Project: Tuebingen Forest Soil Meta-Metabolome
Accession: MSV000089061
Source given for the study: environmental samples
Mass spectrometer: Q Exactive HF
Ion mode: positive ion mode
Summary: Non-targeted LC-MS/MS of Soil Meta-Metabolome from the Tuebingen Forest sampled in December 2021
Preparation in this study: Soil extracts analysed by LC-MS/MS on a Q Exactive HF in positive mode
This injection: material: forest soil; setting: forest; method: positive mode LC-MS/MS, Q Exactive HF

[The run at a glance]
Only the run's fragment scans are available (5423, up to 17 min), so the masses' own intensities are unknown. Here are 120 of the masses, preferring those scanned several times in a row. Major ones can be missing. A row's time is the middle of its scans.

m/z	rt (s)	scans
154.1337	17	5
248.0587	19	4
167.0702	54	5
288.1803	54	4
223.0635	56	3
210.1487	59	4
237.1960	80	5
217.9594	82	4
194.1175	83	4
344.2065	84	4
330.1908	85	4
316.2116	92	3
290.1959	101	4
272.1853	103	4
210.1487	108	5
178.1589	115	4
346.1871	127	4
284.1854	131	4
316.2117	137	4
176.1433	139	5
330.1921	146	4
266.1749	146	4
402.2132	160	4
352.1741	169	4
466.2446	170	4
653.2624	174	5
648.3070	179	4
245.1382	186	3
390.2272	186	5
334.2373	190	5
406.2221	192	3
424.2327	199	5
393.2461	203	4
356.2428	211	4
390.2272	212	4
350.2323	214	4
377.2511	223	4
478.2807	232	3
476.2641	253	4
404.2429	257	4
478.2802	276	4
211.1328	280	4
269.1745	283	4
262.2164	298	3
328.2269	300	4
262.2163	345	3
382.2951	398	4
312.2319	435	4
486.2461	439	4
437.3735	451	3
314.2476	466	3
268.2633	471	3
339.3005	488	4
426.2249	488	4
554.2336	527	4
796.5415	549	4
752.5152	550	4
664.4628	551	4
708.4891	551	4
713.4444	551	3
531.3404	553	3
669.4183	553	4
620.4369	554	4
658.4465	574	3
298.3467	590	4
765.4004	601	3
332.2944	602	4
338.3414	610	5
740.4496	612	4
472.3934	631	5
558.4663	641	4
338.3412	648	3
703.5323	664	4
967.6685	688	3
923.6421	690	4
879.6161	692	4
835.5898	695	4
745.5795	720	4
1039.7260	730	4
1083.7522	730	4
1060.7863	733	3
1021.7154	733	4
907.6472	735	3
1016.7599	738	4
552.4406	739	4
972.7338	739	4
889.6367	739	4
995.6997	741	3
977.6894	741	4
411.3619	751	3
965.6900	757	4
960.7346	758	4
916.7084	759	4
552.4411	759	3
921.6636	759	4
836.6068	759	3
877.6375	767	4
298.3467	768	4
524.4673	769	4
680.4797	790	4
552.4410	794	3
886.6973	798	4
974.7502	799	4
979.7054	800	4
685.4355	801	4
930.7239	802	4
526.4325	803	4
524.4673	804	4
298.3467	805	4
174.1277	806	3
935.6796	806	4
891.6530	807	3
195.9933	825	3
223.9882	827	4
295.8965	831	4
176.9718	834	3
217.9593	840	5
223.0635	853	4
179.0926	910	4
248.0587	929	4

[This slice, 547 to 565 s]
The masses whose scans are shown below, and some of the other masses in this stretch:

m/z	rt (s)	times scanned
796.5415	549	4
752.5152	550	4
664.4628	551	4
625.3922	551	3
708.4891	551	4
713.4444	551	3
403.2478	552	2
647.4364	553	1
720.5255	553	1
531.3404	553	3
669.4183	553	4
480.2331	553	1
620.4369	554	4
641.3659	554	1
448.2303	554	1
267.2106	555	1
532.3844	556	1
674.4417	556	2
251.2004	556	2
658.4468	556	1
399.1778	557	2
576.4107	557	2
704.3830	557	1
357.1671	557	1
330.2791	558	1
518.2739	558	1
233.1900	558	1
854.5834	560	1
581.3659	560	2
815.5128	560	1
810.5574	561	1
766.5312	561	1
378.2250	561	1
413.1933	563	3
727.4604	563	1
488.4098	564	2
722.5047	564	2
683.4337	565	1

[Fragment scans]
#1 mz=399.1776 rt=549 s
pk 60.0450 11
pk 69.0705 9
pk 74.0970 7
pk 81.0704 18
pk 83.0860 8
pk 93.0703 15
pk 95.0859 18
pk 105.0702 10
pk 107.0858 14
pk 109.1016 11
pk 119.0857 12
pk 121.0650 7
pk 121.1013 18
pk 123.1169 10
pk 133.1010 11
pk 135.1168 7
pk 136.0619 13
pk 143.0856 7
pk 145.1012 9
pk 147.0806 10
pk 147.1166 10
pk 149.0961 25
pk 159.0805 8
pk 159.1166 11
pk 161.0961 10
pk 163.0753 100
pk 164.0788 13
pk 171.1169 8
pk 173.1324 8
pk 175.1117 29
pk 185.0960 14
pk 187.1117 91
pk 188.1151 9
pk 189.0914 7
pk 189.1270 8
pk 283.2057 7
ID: Best ion formula, uncertain: C21H28NaO6+. This ion alone may not settle the call. Estimated probability 0.74.
Annotated peaks:
189.1270 C13H17O+
189.0914 C12H13O2+
187.1117 C13H15O+
185.0960 C13H13O+
175.1117 C12H15O+
163.0753 C10H11O2+
161.0961 C11H13O+
159.0805 C11H11O+
149.0961 C10H13O+
147.0806 C10H11O+
143.0856 C11H11+
121.0650 C8H9O+
119.0857 C9H11+
109.1016 C8H13+
107.0858 C8H11+
105.0702 C8H9+
95.0859 C7H11+
93.0703 C7H9+
83.0860 C6H11+
81.0704 C6H9+
69.0705 C5H9+

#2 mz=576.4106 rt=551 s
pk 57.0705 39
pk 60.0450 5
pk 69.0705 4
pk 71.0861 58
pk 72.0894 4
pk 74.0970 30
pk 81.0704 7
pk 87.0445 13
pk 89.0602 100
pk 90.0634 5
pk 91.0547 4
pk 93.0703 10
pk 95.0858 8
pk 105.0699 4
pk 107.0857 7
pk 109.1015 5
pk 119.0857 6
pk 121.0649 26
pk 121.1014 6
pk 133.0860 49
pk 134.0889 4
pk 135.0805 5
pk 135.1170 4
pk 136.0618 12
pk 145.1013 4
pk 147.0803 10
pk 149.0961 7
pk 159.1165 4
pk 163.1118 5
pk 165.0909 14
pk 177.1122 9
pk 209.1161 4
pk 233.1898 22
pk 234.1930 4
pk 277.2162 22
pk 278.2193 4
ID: Ion formula C30H58NO9+; adduct and structure open. Estimated probability 0.99. Likely class: Benzene and substituted derivatives.
Annotated peaks:
277.2162 C18H29O2+
233.1898 C16H25O+
177.1122 C8H17O4+
165.0909 C10H13O2+
163.1118 C11H15O+
149.0961 C10H13O+
147.0803 C10H11O+
135.0805 C9H11O+
121.0649 C8H9O+
119.0857 C9H11+
109.1015 C8H13+
107.0857 C8H11+
95.0858 C7H11+
93.0703 C7H9+
91.0547 C7H7+
89.0602 C4H9O2+
87.0445 C4H7O2+
81.0704 C6H9+
71.0861 C5H11+
69.0705 C5H9+
57.0705 C4H9+

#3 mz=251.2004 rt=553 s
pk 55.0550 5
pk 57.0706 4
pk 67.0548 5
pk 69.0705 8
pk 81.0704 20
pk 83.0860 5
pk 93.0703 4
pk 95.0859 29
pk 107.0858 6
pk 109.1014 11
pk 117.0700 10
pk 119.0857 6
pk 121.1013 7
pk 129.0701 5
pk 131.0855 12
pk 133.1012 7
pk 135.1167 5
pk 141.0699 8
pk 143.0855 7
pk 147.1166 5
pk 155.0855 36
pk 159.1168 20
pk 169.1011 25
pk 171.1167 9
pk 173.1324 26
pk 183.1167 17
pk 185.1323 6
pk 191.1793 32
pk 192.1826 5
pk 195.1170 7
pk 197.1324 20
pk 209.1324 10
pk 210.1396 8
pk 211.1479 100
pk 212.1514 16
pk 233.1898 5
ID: Ion C16H27O2+, likely [M+H]+ of C16H26O2; structure open. Some main peaks are unassigned, so the spectrum may be mixed.

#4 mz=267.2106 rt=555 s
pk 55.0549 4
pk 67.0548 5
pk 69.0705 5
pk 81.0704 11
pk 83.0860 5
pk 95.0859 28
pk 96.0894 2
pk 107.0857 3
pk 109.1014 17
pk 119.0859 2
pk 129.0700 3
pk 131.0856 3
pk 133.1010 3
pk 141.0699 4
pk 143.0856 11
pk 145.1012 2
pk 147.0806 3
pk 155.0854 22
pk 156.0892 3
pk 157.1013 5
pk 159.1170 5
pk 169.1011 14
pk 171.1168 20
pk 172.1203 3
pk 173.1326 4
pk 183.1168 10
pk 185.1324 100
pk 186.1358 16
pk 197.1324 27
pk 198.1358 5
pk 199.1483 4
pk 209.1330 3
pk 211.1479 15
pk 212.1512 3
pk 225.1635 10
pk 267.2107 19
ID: Ion formula C20H27+; adduct and structure open. Estimated probability 1.00.
Annotated peaks:
267.2107 precursor
225.1635 C17H21+
211.1479 C16H19+
199.1483 C15H19+
197.1324 C15H17+
185.1324 C14H17+
183.1168 C14H15+
169.1011 C13H13+
155.0854 C12H11+
143.0856 C11H11+
141.0699 C11H9+
109.1014 C8H13+
95.0859 C7H11+
83.0860 C6H11+
81.0704 C6H9+
69.0705 C5H9+
67.0548 C5H7+
55.0549 C4H7+

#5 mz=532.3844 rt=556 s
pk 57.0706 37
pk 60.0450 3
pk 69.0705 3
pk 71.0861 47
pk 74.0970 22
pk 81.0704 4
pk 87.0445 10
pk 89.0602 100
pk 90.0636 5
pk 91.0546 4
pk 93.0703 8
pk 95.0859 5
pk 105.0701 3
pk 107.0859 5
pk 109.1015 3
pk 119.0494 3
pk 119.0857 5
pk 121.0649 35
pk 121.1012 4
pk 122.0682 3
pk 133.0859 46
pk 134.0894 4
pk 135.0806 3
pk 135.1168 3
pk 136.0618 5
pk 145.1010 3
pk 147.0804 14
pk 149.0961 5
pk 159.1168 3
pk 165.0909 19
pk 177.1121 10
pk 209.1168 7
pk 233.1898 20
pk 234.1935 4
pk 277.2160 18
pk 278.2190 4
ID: Ion formula C28H54NO8+; adduct and structure open. Estimated probability 1.00. Likely class: Benzene and substituted derivatives.
Annotated peaks:
277.2160 C18H29O2+
233.1898 C16H25O+
209.1168 C12H17O3+
165.0909 C10H13O2+
149.0961 C10H13O+
147.0804 C10H11O+
121.0649 C8H9O+
119.0857 C9H11+
107.0859 C8H11+
95.0859 C7H11+
93.0703 C7H9+
91.0546 C7H7+
87.0445 C4H7O2+
81.0704 C6H9+
71.0861 C5H11+
57.0706 C4H9+

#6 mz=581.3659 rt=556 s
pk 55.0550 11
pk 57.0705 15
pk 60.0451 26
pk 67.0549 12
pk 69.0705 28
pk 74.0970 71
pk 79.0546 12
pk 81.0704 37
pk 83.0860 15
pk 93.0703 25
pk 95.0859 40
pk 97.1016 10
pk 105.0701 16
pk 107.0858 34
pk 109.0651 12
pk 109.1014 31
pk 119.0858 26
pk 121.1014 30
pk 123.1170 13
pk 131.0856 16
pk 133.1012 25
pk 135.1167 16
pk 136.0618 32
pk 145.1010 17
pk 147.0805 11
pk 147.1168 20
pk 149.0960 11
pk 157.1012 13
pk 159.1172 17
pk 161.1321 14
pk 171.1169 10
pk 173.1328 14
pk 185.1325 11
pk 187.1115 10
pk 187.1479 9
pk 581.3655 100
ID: Ion formula C30H54NaO9+; adduct and structure open. This ion alone may not settle the call. Estimated probability 0.96.
Annotated peaks:
581.3655 precursor
187.1479 C14H19+
187.1115 C13H15O+
185.1325 C14H17+
161.1321 C12H17+
149.0960 C10H13O+
147.0805 C10H11O+
119.0858 C9H11+
109.1014 C8H13+
109.0651 C7H9O+
107.0858 C8H11+
105.0701 C8H9+
97.1016 C7H13+
95.0859 C7H11+
93.0703 C7H9+
83.0860 C6H11+
81.0704 C6H9+
79.0546 C6H7+
69.0705 C5H9+
67.0549 C5H7+
57.0705 C4H9+
55.0550 C4H7+

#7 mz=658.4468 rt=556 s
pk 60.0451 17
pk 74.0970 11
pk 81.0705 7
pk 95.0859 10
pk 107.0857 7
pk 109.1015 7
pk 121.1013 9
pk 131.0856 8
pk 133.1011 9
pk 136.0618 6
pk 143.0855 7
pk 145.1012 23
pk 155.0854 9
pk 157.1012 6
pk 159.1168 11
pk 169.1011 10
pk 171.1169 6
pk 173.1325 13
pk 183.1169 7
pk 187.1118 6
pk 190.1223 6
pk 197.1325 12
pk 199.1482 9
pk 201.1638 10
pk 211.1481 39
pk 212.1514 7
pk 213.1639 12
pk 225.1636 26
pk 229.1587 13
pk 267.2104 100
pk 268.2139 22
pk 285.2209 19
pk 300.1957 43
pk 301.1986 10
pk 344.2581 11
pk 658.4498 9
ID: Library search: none. Candidate ion formulas, none certain: C42H60NO5+, score 0.48. Small ions: 169.1011 C13H13+, 155.0854 C12H11+, 143.0855 C11H11+, 109.1015 C8H13+, 107.0857 C8H11+, 95.0859 C7H11+.

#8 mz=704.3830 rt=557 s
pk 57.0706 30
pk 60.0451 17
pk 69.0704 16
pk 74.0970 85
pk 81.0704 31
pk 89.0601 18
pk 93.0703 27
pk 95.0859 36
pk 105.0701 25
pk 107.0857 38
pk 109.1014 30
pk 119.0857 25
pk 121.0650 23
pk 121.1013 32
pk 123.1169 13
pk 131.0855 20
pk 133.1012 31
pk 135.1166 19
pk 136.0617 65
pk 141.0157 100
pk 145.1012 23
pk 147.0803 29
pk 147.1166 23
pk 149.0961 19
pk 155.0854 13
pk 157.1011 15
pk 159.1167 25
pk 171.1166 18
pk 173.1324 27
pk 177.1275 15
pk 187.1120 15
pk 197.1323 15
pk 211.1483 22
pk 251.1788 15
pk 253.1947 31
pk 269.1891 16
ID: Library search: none. Formula: undetermined. Small ions: 155.0854 C12H11+, 149.0961 C10H13O+, 147.0803 C10H11O+, 121.0650 C8H9O+, 119.0857 C9H11+, 109.1014 C8H13+, 107.0857 C8H11+, 105.0701 C8H9+, 95.0859 C7H11+, 93.0703 C7H9+, 89.0601 C4H9O2+, 81.0704 C6H9+, 74.0970 C4H12N+, 69.0704 C5H9+. Often a marker: 89.0601 (polyethylene glycol unit); isomers are possible.

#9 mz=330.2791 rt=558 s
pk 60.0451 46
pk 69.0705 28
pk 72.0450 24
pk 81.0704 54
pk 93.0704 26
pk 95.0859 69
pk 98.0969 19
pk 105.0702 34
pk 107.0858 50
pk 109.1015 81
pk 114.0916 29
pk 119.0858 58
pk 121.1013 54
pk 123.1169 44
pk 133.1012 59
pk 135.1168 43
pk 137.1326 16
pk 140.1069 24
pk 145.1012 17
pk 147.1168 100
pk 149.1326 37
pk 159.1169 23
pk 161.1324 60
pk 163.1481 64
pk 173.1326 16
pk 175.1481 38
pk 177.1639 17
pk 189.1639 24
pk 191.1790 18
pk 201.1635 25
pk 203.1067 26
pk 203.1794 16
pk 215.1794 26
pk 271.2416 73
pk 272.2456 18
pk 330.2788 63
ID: Ion formula C22H36NO+; adduct and structure open. Estimated probability 0.97. Likely class: Prenol lipids.
Annotated peaks:
330.2788 precursor
271.2416 C20H31+
215.1794 C16H23+
203.1794 C15H23+
201.1635 C15H21+
191.1790 C14H23+
189.1639 C14H21+
177.1639 C13H21+
175.1481 C13H19+
163.1481 C12H19+
161.1324 C12H17+
149.1326 C11H17+
140.1069 C8H14NO+
137.1326 C10H17+
119.0858 C9H11+
114.0916 C6H12NO+
109.1015 C8H13+
107.0858 C8H11+
105.0702 C8H9+
98.0969 C6H12N+
95.0859 C7H11+
93.0704 C7H9+
81.0704 C6H9+
72.0450 C3H6NO+
69.0705 C5H9+
60.0451 C2H6NO+

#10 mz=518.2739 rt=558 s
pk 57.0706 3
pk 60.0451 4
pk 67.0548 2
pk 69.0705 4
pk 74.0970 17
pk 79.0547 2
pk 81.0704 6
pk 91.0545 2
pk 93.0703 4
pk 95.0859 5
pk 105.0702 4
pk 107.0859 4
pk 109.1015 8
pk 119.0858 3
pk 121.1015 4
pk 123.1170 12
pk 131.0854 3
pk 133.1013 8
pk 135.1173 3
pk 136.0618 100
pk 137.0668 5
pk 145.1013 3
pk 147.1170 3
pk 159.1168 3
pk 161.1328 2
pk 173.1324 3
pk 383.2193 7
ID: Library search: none. Formula: undetermined. Small ions: 109.1015 C8H13+, 95.0859 C7H11+, 81.0704 C6H9+.

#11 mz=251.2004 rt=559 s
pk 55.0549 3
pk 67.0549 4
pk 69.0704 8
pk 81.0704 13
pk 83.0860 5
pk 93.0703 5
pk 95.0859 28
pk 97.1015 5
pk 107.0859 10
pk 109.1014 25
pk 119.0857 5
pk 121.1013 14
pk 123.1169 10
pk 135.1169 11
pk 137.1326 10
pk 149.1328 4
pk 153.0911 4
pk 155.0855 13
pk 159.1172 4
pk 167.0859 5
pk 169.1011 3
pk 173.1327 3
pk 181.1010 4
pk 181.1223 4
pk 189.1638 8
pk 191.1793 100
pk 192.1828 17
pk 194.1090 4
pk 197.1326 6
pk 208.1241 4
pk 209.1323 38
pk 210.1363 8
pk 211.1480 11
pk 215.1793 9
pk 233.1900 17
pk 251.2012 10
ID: Ion C16H27O2+, likely [M+H]+ of C16H26O2; structure open. Estimated probability 0.96.
Possible structures for C16H26O2 [M+H]+ (probability):
Sclareolide, CC1(C)CCCC2(C)C1CCC1(C)OC(=O)CC12: 0.37
CC1CCC2C(C)(C)CCCC23CC(=O)OC13C: 0.04
CC1CC2C(C)(C)CCCC2(C)C2CC(=O)OC12: 0.04
CC1CCCC2(C)C1CCC(C)C21CCC(=O)O1: 0.03
none of these: 0.52
Annotated peaks:
251.2012 precursor
233.1900 C16H25O+
215.1793 C16H23+
191.1793 C14H23+
189.1638 C14H21+
149.1328 C11H17+
137.1326 C10H17+
119.0857 C9H11+
109.1014 C8H13+
107.0859 C8H11+
97.1015 C7H13+
95.0859 C7H11+
93.0703 C7H9+
83.0860 C6H11+
81.0704 C6H9+
69.0704 C5H9+

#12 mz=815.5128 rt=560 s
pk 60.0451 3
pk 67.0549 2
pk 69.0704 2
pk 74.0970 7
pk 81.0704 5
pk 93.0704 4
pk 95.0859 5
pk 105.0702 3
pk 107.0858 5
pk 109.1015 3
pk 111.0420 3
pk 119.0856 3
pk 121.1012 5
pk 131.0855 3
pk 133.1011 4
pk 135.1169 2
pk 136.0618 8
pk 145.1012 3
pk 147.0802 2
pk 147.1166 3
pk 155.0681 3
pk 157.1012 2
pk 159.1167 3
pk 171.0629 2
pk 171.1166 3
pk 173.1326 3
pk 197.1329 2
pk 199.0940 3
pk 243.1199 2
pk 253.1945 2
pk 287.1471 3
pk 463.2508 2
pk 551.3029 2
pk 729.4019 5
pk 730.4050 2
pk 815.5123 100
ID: Ion C41H76NaO14+, likely [M+Na]+ of C41H76O14; structure open. This ion alone may not settle the call. Estimated probability 0.72.
Annotated peaks:
815.5123 precursor
729.4019 C35H62NaO14+
551.3029 C24H48NaO12+
463.2508 C20H40NaO10+
287.1471 C12H24NaO6+
253.1945 C19H25+
243.1199 C10H20NaO5+
199.0940 C8H16NaO4+
197.1329 C15H17+
171.0629 C6H12NaO4+
155.0681 C6H12NaO3+
147.0802 C10H11O+
119.0856 C9H11+
111.0420 C4H8NaO2+
109.1015 C8H13+
107.0858 C8H11+
105.0702 C8H9+
95.0859 C7H11+
93.0704 C7H9+
81.0704 C6H9+
69.0704 C5H9+
67.0549 C5H7+

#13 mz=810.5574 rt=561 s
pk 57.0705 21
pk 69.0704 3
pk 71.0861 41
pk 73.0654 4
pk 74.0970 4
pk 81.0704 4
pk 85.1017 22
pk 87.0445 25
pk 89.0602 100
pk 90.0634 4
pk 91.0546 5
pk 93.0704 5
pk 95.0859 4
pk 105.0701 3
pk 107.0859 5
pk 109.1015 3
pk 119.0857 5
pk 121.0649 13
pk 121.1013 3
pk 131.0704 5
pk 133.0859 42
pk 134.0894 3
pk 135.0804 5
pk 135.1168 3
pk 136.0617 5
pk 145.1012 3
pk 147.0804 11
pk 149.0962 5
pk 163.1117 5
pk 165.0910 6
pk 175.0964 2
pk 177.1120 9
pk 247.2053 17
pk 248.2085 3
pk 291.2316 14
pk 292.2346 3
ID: Elutes with scan 12, and the two masses fit one molecule, C41H76O14, as [M+Na]+ there and [M+NH4]+ here. [M+NH4]+ of C41H76O14; a weak lead is CCCCCCCCCc1ccc(OCCOCCOCCOCCOCCOCCOCCOCCOCCOCCOCCOCCOCCO)cc1 or something close to it. Estimated probability 0.52.
Possible structures for C41H76O14 [M+NH4]+ (probability):
CCCCCCCCCc1ccc(OCCOCCOCCOCCOCCOCCOCCOCCOCCOCCOCCOCCOCCO)cc1: 0.23
CCCCCCC(C)(C)c1ccc(OCCOCCOCCOCCOCCOCCOCCOCCOCCOCCOCCOCCOCCO)cc1: 0.05
CCC(C)CCC(CC)c1ccc(OCCOCCOCCOCCOCCOCCOCCOCCOCCOCCOCCOCCOCCO)cc1: 0.05
CCCCCC(C)(CC)c1ccc(OCCOCCOCCOCCOCCOCCOCCOCCOCCOCCOCCOCCOCCO)cc1: 0.03
none of these: 0.64
Annotated peaks:
291.2316 C19H31O2+
247.2053 C17H27O+
177.1120 C8H17O4+
165.0910 C10H13O2+
163.1117 C11H15O+
149.0962 C10H13O+
147.0804 C10H11O+
135.0804 C9H11O+
131.0704 C6H11O3+
121.0649 C8H9O+
119.0857 C9H11+
107.0859 C8H11+
93.0704 C7H9+
91.0546 C7H7+
89.0602 C4H9O2+
87.0445 C4H7O2+
85.1017 C6H13+
73.0654 C4H9O+
71.0861 C5H11+
57.0705 C4H9+

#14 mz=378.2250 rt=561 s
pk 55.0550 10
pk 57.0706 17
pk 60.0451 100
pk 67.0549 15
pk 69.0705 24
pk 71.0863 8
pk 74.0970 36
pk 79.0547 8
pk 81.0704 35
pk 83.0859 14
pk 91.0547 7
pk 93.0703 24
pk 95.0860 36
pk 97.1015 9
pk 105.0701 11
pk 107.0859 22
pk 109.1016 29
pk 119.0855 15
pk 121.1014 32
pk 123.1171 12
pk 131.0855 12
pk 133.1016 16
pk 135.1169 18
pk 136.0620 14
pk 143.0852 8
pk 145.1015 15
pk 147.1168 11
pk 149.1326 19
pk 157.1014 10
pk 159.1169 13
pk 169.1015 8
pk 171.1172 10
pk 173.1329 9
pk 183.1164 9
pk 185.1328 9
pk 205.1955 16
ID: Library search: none. Formula: undetermined. Small ions: 169.1015 C13H13+, 149.1326 C11H17+, 143.0852 C11H11+, 119.0855 C9H11+, 109.1016 C8H13+, 107.0859 C8H11+, 105.0701 C8H9+, 97.1015 C7H13+, 95.0860 C7H11+, 93.0703 C7H9+, 91.0547 C7H7+, 83.0859 C6H11+, 81.0704 C6H9+, 79.0547 C6H7+.

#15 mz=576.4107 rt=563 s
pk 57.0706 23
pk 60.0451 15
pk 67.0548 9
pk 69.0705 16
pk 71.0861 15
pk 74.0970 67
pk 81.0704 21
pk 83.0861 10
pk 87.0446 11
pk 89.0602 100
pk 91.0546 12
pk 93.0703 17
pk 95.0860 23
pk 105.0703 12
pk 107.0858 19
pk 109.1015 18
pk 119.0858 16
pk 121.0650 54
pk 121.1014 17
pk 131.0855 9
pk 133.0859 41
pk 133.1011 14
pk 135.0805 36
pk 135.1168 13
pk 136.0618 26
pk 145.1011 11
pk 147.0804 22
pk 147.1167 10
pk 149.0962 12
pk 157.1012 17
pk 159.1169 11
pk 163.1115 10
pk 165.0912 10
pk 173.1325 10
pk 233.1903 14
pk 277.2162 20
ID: Ion formula C30H58NO9+; adduct and structure open. Estimated probability 0.99.
Annotated peaks:
277.2162 C18H29O2+
233.1903 C16H25O+
165.0912 C10H13O2+
163.1115 C11H15O+
149.0962 C10H13O+
147.0804 C10H11O+
135.0805 C9H11O+
121.0650 C8H9O+
119.0858 C9H11+
109.1015 C8H13+
107.0858 C8H11+
105.0703 C8H9+
95.0860 C7H11+
93.0703 C7H9+
91.0546 C7H7+
89.0602 C4H9O2+
87.0446 C4H7O2+
83.0861 C6H11+
81.0704 C6H9+
71.0861 C5H11+
69.0705 C5H9+
67.0548 C5H7+
57.0706 C4H9+

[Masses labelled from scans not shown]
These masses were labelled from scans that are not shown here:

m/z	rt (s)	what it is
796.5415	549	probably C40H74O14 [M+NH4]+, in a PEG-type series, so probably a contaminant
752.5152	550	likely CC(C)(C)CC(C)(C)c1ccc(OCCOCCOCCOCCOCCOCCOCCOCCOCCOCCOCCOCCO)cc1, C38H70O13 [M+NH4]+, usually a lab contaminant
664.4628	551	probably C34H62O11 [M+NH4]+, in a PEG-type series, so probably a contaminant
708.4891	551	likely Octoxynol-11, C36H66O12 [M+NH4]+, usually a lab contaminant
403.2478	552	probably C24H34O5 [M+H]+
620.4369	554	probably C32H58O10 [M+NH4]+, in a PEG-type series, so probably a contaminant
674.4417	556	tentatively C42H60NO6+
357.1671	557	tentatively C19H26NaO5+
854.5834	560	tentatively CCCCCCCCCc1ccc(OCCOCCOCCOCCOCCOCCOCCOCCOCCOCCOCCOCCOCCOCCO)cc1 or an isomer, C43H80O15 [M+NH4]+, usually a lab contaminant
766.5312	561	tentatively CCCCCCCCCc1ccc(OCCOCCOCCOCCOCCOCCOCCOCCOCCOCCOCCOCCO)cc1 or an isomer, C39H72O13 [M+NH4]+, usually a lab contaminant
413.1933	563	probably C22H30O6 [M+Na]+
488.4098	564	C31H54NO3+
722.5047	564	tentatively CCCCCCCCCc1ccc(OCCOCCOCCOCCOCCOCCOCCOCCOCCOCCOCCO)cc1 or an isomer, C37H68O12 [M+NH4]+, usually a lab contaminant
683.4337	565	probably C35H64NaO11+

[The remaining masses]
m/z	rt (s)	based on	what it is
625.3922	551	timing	probably [M+Na]+ of the molecule that gives 620.4369 (C32H58O10), in a PEG-type series, so probably a contaminant
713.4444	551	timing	probably [M+Na]+ of the molecule that gives 708.4891 (likely Octoxynol-11), usually a lab contaminant
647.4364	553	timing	probably [M+H]+ of the molecule that gives 664.4628 (C34H62O11), in a PEG-type series, so probably a contaminant
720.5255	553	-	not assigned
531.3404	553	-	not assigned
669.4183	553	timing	probably [M+Na]+ of the molecule that gives 664.4628 (C34H62O11), in a PEG-type series, so probably a contaminant
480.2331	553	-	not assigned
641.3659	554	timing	probably [M+K]+ of the molecule that gives 620.4369 (C32H58O10), in a PEG-type series, so probably a contaminant
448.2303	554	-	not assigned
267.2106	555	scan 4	C20H27+
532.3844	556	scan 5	C28H54NO8+
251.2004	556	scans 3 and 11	probably C16H26O2 [M+H]+ (the spectrum may be mixed)
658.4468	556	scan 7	not assigned
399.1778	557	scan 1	tentatively C21H28NaO6+
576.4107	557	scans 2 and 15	C30H58NO9+, in a PEG-type series, so probably a contaminant
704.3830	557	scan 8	not assigned
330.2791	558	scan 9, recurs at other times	C22H36NO+ (perhaps background, or a peak's tail)
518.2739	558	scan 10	not assigned
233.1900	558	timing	probably [M+H-H2O]+ of the molecule that gives 251.2004 (C16H26O2)
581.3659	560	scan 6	probably C30H54NaO9+, in a PEG-type series, so probably a contaminant
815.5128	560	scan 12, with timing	probably [M+Na]+ of the molecule that gives 810.5574 (C41H76O14), usually a lab contaminant
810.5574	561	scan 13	tentatively CCCCCCCCCc1ccc(OCCOCCOCCOCCOCCOCCOCCOCCOCCOCCOCCOCCOCCO)cc1 or an isomer, C41H76O14 [M+NH4]+, usually a lab contaminant
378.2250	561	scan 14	not assigned
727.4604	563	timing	probably [M+Na]+ of the molecule that gives 722.5047 (C37H68O12), usually a lab contaminant

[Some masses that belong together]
- At 551 s, 3 masses probably come from one molecule, C34H62O11, in a PEG-type series, so probably a contaminant: 664.4628 [M+NH4]+, 647.4364 [M+H]+ and 669.4183 [M+Na]+.
- At 551 s, 2 masses probably come from one molecule, likely Octoxynol-11 (C36H66O12), usually a lab contaminant: 708.4891 [M+NH4]+ and 713.4444 [M+Na]+.
- At 554 s, 3 masses probably come from one molecule, C32H58O10, in a PEG-type series, so probably a contaminant: 620.4369 [M+NH4]+, 625.3922 [M+Na]+ and 641.3659 [M+K]+.
- At 556 s, 2 masses probably come from one molecule, C16H26O2: 251.2004 [M+H]+ and 233.1900 [M+H-H2O]+.
- At 561 s, 2 masses probably come from one molecule, tentatively CCCCCCCCCc1ccc(OCCOCCOCCOCCOCCOCCOCCOCCOCCOCCOCCOCCOCCO)cc1 or an isomer (C41H76O14), usually a lab contaminant: 810.5574 [M+NH4]+ and 815.5128 [M+Na]+.
- At 564 s, 2 masses probably come from one molecule, tentatively CCCCCCCCCc1ccc(OCCOCCOCCOCCOCCOCCOCCOCCOCCOCCOCCO)cc1 or an isomer (C37H68O12), usually a lab contaminant: 722.5047 [M+NH4]+ and 727.4604 [M+Na]+.